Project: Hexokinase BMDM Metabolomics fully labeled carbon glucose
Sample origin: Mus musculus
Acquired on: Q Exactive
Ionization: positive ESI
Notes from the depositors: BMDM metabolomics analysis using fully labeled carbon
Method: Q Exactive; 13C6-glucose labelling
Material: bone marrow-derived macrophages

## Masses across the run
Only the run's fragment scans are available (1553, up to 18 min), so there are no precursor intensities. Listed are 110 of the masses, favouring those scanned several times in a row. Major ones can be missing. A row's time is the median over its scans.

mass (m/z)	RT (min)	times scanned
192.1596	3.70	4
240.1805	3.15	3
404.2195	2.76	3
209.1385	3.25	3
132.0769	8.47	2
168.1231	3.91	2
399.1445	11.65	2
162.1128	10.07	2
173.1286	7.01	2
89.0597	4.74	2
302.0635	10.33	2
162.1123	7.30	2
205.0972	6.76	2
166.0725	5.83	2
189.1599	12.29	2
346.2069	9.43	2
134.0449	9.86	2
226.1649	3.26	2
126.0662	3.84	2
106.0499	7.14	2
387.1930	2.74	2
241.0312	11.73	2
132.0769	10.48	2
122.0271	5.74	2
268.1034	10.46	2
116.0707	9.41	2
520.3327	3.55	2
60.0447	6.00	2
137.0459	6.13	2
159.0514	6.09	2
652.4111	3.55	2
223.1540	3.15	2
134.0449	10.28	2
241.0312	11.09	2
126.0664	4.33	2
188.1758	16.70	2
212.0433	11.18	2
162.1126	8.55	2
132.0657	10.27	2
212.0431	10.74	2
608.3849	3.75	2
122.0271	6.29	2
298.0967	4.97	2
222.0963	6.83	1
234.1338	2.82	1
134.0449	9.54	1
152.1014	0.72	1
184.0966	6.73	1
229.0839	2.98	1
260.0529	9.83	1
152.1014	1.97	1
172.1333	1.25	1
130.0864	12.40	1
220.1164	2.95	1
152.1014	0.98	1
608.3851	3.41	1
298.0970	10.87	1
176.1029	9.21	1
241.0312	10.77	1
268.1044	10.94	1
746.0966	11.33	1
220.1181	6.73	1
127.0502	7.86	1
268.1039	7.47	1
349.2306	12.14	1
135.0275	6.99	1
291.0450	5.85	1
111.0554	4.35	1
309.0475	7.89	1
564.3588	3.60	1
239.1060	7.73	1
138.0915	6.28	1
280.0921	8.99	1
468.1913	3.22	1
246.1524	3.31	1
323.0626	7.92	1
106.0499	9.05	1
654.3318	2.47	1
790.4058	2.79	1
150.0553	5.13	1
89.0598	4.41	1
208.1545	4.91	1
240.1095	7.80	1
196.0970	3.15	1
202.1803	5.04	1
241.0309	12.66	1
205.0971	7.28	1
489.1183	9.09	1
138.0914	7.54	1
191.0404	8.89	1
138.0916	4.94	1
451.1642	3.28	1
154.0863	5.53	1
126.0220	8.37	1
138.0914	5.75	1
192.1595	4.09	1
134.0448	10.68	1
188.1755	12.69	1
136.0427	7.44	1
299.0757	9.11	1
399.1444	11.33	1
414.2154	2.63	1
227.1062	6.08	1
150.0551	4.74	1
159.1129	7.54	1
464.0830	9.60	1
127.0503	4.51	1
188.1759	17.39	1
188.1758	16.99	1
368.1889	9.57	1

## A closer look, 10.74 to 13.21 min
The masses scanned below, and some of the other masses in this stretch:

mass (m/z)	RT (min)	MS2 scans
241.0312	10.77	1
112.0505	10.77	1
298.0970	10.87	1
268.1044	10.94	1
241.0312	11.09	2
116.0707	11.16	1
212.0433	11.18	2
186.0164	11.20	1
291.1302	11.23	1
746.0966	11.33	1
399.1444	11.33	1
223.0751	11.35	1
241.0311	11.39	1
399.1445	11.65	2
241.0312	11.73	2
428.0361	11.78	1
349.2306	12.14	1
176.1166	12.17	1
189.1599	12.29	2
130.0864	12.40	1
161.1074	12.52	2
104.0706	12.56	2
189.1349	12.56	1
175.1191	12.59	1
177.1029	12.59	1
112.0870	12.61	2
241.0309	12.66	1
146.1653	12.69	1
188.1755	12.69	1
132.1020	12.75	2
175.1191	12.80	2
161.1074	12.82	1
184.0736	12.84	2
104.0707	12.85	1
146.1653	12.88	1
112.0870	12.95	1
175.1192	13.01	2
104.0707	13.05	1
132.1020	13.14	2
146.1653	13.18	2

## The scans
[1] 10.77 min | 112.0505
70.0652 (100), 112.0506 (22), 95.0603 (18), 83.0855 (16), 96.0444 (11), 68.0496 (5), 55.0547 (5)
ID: Likely formula C4H5N3O ([M+H]+, ion C4H6N3O+). Much of the strong signal is not assigned to this ion.

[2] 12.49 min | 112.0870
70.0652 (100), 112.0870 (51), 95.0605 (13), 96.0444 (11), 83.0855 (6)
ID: Likely formula C5H9N3 ([M+H]+, ion C5H10N3+). Confidence 0.96.
Possible structures for C5H9N3 [M+H]+ (probability):
  2,5-dihydropyrrole-1-carboximidamide, N=C(N)N1CC=CC1 (23%)
  5-imino-3,4-dihydro-2H-pyridin-6-amine, N=C1CCCN=C1N (13%)
  6-methyl-4,5-dihydropyrimidin-2-amine, CC1=NC(N)=NCC1 (7%)
  not listed (57%)
Peak formulas, by exact mass:
  70.0652 C4H8N+
  95.0605 C5H7N2+
  112.0870 precursor

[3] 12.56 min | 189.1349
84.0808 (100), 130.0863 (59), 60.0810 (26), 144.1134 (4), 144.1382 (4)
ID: Ion formula C7H17N4O2+; adduct and structure open. Confidence 1.00. Class: Carboxylic acids and derivatives.
Peak formulas, by exact mass:
  60.0810 C3H10N+
  84.0808 C5H10N+
  130.0863 C6H12NO2+
  144.1134 C6H14N3O+

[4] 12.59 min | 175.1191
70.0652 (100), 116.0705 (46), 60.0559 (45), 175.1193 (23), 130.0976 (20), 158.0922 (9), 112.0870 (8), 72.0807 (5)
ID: Level 2: Arginine | C6H14N4O2 | [M+H]+ | N=C(N)NCCCC(N)C(=O)O Isomers are not excluded.
Peak formulas, by exact mass:
  70.0652 C4H8N+
  72.0807 C4H10N+
  112.0870 C5H10N3+
  116.0705 C5H10NO2+
  130.0976 C5H12N3O+
  158.0922 C6H12N3O2+
  175.1193 precursor

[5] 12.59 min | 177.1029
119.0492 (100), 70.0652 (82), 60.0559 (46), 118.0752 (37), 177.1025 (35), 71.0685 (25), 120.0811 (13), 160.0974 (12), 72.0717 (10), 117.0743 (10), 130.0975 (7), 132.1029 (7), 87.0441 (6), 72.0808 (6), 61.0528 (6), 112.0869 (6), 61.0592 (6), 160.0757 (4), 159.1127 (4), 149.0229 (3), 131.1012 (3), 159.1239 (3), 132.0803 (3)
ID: Tentative composition C10H13N2O+. Confidence 0.52.
Peak formulas, by exact mass:
  70.0652 C4H8N+
  72.0808 C4H10N+
  119.0492 C8H7O+
  120.0811 C8H10N+
  160.0757 C10H10NO+
  177.1025 precursor

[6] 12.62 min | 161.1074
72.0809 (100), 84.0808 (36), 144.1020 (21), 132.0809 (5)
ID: Likely formula C10H12N2 ([M+H]+, ion C10H13N2+). Confidence 0.72.
Possible structures for C10H12N2 [M+H]+ (probability):
  CNCc1c[nH]c2ccccc12 (13%)
  not listed (87%)
Peak formulas, by exact mass:
  72.0809 C4H10N+
  84.0808 C5H10N+
  132.0809 C9H10N+

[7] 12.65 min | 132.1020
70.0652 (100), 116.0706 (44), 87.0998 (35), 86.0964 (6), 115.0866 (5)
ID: Likely formula C6H13NO2 ([M+H]+, ion C6H14NO2+). Confidence 0.99.
Possible structures for C6H13NO2 [M+H]+ (probability):
  Leucine, CC(C)CC(N)C(=O)O (38%)
  Isoleucine, CCC(C)C(N)C(=O)O (5%)
  not listed (57%)
Peak formulas, by exact mass:
  70.0652 C4H8N+
  86.0964 C5H12N+
  116.0706 C5H10NO2+

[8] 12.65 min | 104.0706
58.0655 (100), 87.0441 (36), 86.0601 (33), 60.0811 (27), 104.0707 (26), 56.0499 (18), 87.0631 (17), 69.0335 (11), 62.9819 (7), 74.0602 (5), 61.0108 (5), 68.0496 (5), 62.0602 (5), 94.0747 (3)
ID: Likely formula C4H9NO2 ([M+H]+, ion C4H10NO2+). Confidence 0.90.
Peak formulas, by exact mass:
  56.0499 C3H6N+
  58.0655 C3H8N+
  60.0811 C3H10N+
  62.0602 C2H8NO+
  68.0496 C4H6N+
  69.0335 C4H5O+
  74.0602 C3H8NO+
  86.0601 C4H8NO+
  87.0441 C4H7O2+
  104.0707 precursor

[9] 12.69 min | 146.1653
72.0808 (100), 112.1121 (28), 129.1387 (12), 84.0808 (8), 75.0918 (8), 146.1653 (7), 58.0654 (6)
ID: spermidine, C7H19N3, [M+H]+, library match (level 2). SMILES NCCCCNCCCN Stereochemistry is not determined. Compound class: Organic nitrogen compounds > Organonitrogen compounds.
Peak formulas, by exact mass:
  58.0654 C3H8N+
  72.0808 C4H10N+
  75.0918 C3H11N2+
  129.1387 C7H17N2+
  146.1653 precursor

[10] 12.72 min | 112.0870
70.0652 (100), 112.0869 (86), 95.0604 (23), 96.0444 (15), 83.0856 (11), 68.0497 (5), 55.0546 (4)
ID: Likely formula C5H9N3 ([M+H]+, ion C5H10N3+). Confidence 0.97.
Possible structures for C5H9N3 [M+H]+ (probability):
  2,5-dihydropyrrole-1-carboximidamide, N=C(N)N1CC=CC1 (23%)
  5-imino-3,4-dihydro-2H-pyridin-6-amine, N=C1CCCN=C1N (13%)
  6-methyl-4,5-dihydropyrimidin-2-amine, CC1=NC(N)=NCC1 (7%)
  not listed (57%)
Peak formulas, by exact mass:
  55.0546 C4H7+
  68.0497 C4H6N+
  70.0652 C4H8N+
  95.0604 C5H7N2+
  112.0869 precursor

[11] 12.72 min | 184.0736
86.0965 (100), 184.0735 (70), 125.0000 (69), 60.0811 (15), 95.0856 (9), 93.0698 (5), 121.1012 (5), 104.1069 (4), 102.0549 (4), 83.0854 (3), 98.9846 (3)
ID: Ion formula C5H15NO4P+; adduct and structure open. Confidence 1.00. Class: Organonitrogen compounds.
Peak formulas, by exact mass:
  60.0811 C3H10N+
  86.0965 C5H12N+
  104.1069 C5H14NO+
  125.0000 C2H6O4P+
  184.0735 precursor

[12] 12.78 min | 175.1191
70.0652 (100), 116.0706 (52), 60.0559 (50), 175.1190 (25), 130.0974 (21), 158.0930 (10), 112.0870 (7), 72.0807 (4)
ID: Arginine, C6H14N4O2, [M+H]+, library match (level 2). SMILES N=C(N)NCCCC(N)C(=O)O.
Peak formulas, by exact mass:
  70.0652 C4H8N+
  72.0807 C4H10N+
  112.0870 C5H10N3+
  116.0706 C5H10NO2+
  130.0974 C5H12N3O+
  158.0930 C6H12N3O2+
  175.1190 precursor

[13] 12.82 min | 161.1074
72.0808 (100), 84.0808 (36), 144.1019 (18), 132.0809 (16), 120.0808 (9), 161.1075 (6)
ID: Ion formula C10H13N2+; adduct and structure open. Confidence 0.95.
Peak formulas, by exact mass:
  72.0808 C4H10N+
  84.0808 C5H10N+
  120.0808 C8H10N+
  132.0809 C9H10N+
  161.1075 precursor

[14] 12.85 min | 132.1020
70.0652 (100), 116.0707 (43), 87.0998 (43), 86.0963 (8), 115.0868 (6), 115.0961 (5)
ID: Likely formula C6H13NO2 ([M+H]+, ion C6H14NO2+). Confidence 0.99. Class: Carboxylic acids and derivatives.
Possible structures for C6H13NO2 [M+H]+ (probability):
  Leucine, CC(C)CC(N)C(=O)O (38%)
  Isoleucine, CCC(C)C(N)C(=O)O (5%)
  not listed (57%)
Peak formulas, by exact mass:
  70.0652 C4H8N+
  86.0963 C5H12N+
  116.0707 C5H10NO2+

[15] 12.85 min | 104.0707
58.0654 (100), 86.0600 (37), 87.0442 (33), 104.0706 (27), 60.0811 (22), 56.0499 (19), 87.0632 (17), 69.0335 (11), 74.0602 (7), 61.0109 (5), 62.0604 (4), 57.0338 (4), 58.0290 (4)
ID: Ion formula C4H10NO2+; adduct and structure open. Confidence 1.00.
Peak formulas, by exact mass:
  56.0499 C3H6N+
  57.0338 C3H5O+
  58.0654 C3H8N+
  60.0811 C3H10N+
  62.0604 C2H8NO+
  69.0335 C4H5O+
  74.0602 C3H8NO+
  86.0600 C4H8NO+
  87.0442 C4H7O2+
  104.0706 precursor

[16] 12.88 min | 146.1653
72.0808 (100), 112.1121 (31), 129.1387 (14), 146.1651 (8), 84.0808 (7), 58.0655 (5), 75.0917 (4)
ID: Level 2: spermidine | C7H19N3 | [M+H]+ | NCCCCNCCCN. Class: Organic nitrogen compounds > Organonitrogen compounds.
Peak formulas, by exact mass:
  58.0655 C3H8N+
  72.0808 C4H10N+
  75.0917 C3H11N2+
  129.1387 C7H17N2+
  146.1651 precursor

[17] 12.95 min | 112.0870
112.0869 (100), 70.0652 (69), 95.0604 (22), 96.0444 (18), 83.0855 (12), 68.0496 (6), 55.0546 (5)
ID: Likely formula C5H9N3 ([M+H]+, ion C5H10N3+). Confidence 0.97.
Possible structures for C5H9N3 [M+H]+ (probability):
  2,5-dihydropyrrole-1-carboximidamide, N=C(N)N1CC=CC1 (23%)
  5-imino-3,4-dihydro-2H-pyridin-6-amine, N=C1CCCN=C1N (13%)
  6-methyl-4,5-dihydropyrimidin-2-amine, CC1=NC(N)=NCC1 (7%)
  not listed (57%)
Peak formulas, by exact mass:
  55.0546 C4H7+
  68.0496 C4H6N+
  70.0652 C4H8N+
  95.0604 C5H7N2+
  112.0869 precursor

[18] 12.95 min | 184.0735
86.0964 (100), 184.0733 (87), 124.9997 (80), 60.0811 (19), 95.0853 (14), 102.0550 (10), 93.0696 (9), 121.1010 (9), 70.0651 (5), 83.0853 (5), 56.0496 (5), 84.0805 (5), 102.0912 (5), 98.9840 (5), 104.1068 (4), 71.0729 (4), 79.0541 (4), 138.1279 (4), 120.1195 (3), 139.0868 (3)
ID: Ion formula C5H15NO4P+; adduct and structure open. Confidence 1.00. Class: Organonitrogen compounds.
Peak formulas, by exact mass:
  56.0496 C3H6N+
  60.0811 C3H10N+
  70.0651 C4H8N+
  84.0805 C5H10N+
  86.0964 C5H12N+
  98.9840 H4O4P+
  102.0912 C5H12NO+
  104.1068 C5H14NO+
  124.9997 C2H6O4P+
  184.0733 precursor

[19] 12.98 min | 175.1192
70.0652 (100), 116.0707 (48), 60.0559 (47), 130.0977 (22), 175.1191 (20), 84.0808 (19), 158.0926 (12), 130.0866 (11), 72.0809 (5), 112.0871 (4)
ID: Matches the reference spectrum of Arginine. Formula C6H14N4O2, ion [M+H]+, structure C(N)(CCCNC(=N)N)C(=O)O. (Carboxylic acids and derivatives).
Peak formulas, by exact mass:
  70.0652 C4H8N+
  72.0809 C4H10N+
  112.0871 C5H10N3+
  116.0707 C5H10NO2+
  130.0977 C5H12N3O+
  158.0926 C6H12N3O2+
  175.1191 precursor

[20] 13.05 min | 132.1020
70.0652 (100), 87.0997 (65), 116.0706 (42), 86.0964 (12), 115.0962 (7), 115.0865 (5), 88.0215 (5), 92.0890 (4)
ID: Likely formula C6H13NO2 ([M+H]+, ion C6H14NO2+). Confidence 0.99. Class: Carboxylic acids and derivatives.
Possible structures for C6H13NO2 [M+H]+ (probability):
  Leucine, CC(C)CC(N)C(=O)O (38%)
  Isoleucine, CCC(C)C(N)C(=O)O (5%)
  not listed (57%)
Peak formulas, by exact mass:
  70.0652 C4H8N+
  86.0964 C5H12N+
  116.0706 C5H10NO2+

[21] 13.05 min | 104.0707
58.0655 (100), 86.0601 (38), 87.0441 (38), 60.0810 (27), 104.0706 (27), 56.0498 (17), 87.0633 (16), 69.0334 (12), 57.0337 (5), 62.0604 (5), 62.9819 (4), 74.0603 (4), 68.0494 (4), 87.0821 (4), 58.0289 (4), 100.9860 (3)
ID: Ion formula C4H10NO2+; adduct and structure open. Confidence 1.00.
Peak formulas, by exact mass:
  56.0498 C3H6N+
  57.0337 C3H5O+
  58.0655 C3H8N+
  60.0810 C3H10N+
  62.0604 C2H8NO+
  68.0494 C4H6N+
  69.0334 C4H5O+
  74.0603 C3H8NO+
  86.0601 C4H8NO+
  87.0441 C4H7O2+
  104.0706 precursor

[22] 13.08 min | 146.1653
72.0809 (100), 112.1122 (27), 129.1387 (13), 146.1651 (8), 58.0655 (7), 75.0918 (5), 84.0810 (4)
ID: spermidine, C7H19N3, [M+H]+, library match (level 2). SMILES NCCCCNCCCN. Belongs to Organic nitrogen compounds > Organonitrogen compounds.
Peak formulas, by exact mass:
  58.0655 C3H8N+
  72.0809 C4H10N+
  75.0918 C3H11N2+
  129.1387 C7H17N2+
  146.1651 precursor

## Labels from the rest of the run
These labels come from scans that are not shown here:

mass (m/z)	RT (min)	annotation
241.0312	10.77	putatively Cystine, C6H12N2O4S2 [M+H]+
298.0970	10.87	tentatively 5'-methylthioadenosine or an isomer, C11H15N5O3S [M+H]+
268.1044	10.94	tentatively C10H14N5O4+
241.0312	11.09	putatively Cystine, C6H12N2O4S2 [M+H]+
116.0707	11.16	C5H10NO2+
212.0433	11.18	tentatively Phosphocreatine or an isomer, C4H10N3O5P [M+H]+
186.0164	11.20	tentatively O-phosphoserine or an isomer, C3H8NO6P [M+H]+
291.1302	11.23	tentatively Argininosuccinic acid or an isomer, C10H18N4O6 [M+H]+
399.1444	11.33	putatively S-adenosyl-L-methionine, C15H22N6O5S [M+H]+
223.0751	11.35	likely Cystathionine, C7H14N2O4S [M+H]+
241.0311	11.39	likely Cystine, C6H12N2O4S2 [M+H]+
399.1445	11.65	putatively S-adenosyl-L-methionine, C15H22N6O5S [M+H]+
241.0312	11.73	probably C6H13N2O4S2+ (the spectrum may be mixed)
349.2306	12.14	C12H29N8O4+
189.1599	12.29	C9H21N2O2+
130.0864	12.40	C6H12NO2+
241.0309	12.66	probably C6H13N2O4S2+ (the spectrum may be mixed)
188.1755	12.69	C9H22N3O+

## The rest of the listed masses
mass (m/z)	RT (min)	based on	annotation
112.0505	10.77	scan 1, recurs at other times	probably C4H5N3O [M+H]+ (the spectrum may be mixed) (perhaps background, or a peak's tail)
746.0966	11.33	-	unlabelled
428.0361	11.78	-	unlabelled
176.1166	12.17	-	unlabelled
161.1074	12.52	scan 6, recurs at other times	probably C10H12N2 [M+H]+ (perhaps background, or a peak's tail)
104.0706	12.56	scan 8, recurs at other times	probably C4H9NO2 [M+H]+ (perhaps background, or a peak's tail)
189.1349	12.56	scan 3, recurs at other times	C7H17N4O2+ (perhaps background, or a peak's tail)
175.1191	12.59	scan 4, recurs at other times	putatively Arginine, C6H14N4O2 [M+H]+ (perhaps background, or a peak's tail)
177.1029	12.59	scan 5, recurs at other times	tentatively C10H13N2O+ (perhaps background, or a peak's tail)
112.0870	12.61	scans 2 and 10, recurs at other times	probably C5H9N3 [M+H]+ (perhaps background, or a peak's tail)
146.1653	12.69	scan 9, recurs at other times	putatively spermidine, C7H19N3 [M+H]+ (perhaps background, or a peak's tail)
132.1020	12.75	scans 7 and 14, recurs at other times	probably C6H13NO2 [M+H]+ (perhaps background, or a peak's tail)
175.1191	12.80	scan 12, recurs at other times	putatively Arginine, C6H14N4O2 [M+H]+ (perhaps background, or a peak's tail)
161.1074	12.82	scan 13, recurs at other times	C10H13N2+ (perhaps background, or a peak's tail)
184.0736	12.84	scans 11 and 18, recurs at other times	C5H15NO4P+ (perhaps background, or a peak's tail)
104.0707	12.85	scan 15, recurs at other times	C4H10NO2+ (perhaps background, or a peak's tail)
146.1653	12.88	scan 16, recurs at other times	putatively spermidine, C7H19N3 [M+H]+ (perhaps background, or a peak's tail)
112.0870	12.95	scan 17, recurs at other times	probably C5H9N3 [M+H]+ (perhaps background, or a peak's tail)
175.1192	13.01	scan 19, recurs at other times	putatively Arginine, C6H14N4O2 [M+H]+ (perhaps background, or a peak's tail)
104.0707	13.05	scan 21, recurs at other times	C4H10NO2+ (perhaps background, or a peak's tail)
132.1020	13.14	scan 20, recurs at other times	probably C6H13NO2 [M+H]+ (perhaps background, or a peak's tail)
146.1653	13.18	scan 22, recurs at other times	putatively spermidine, C7H19N3 [M+H]+ (perhaps background, or a peak's tail)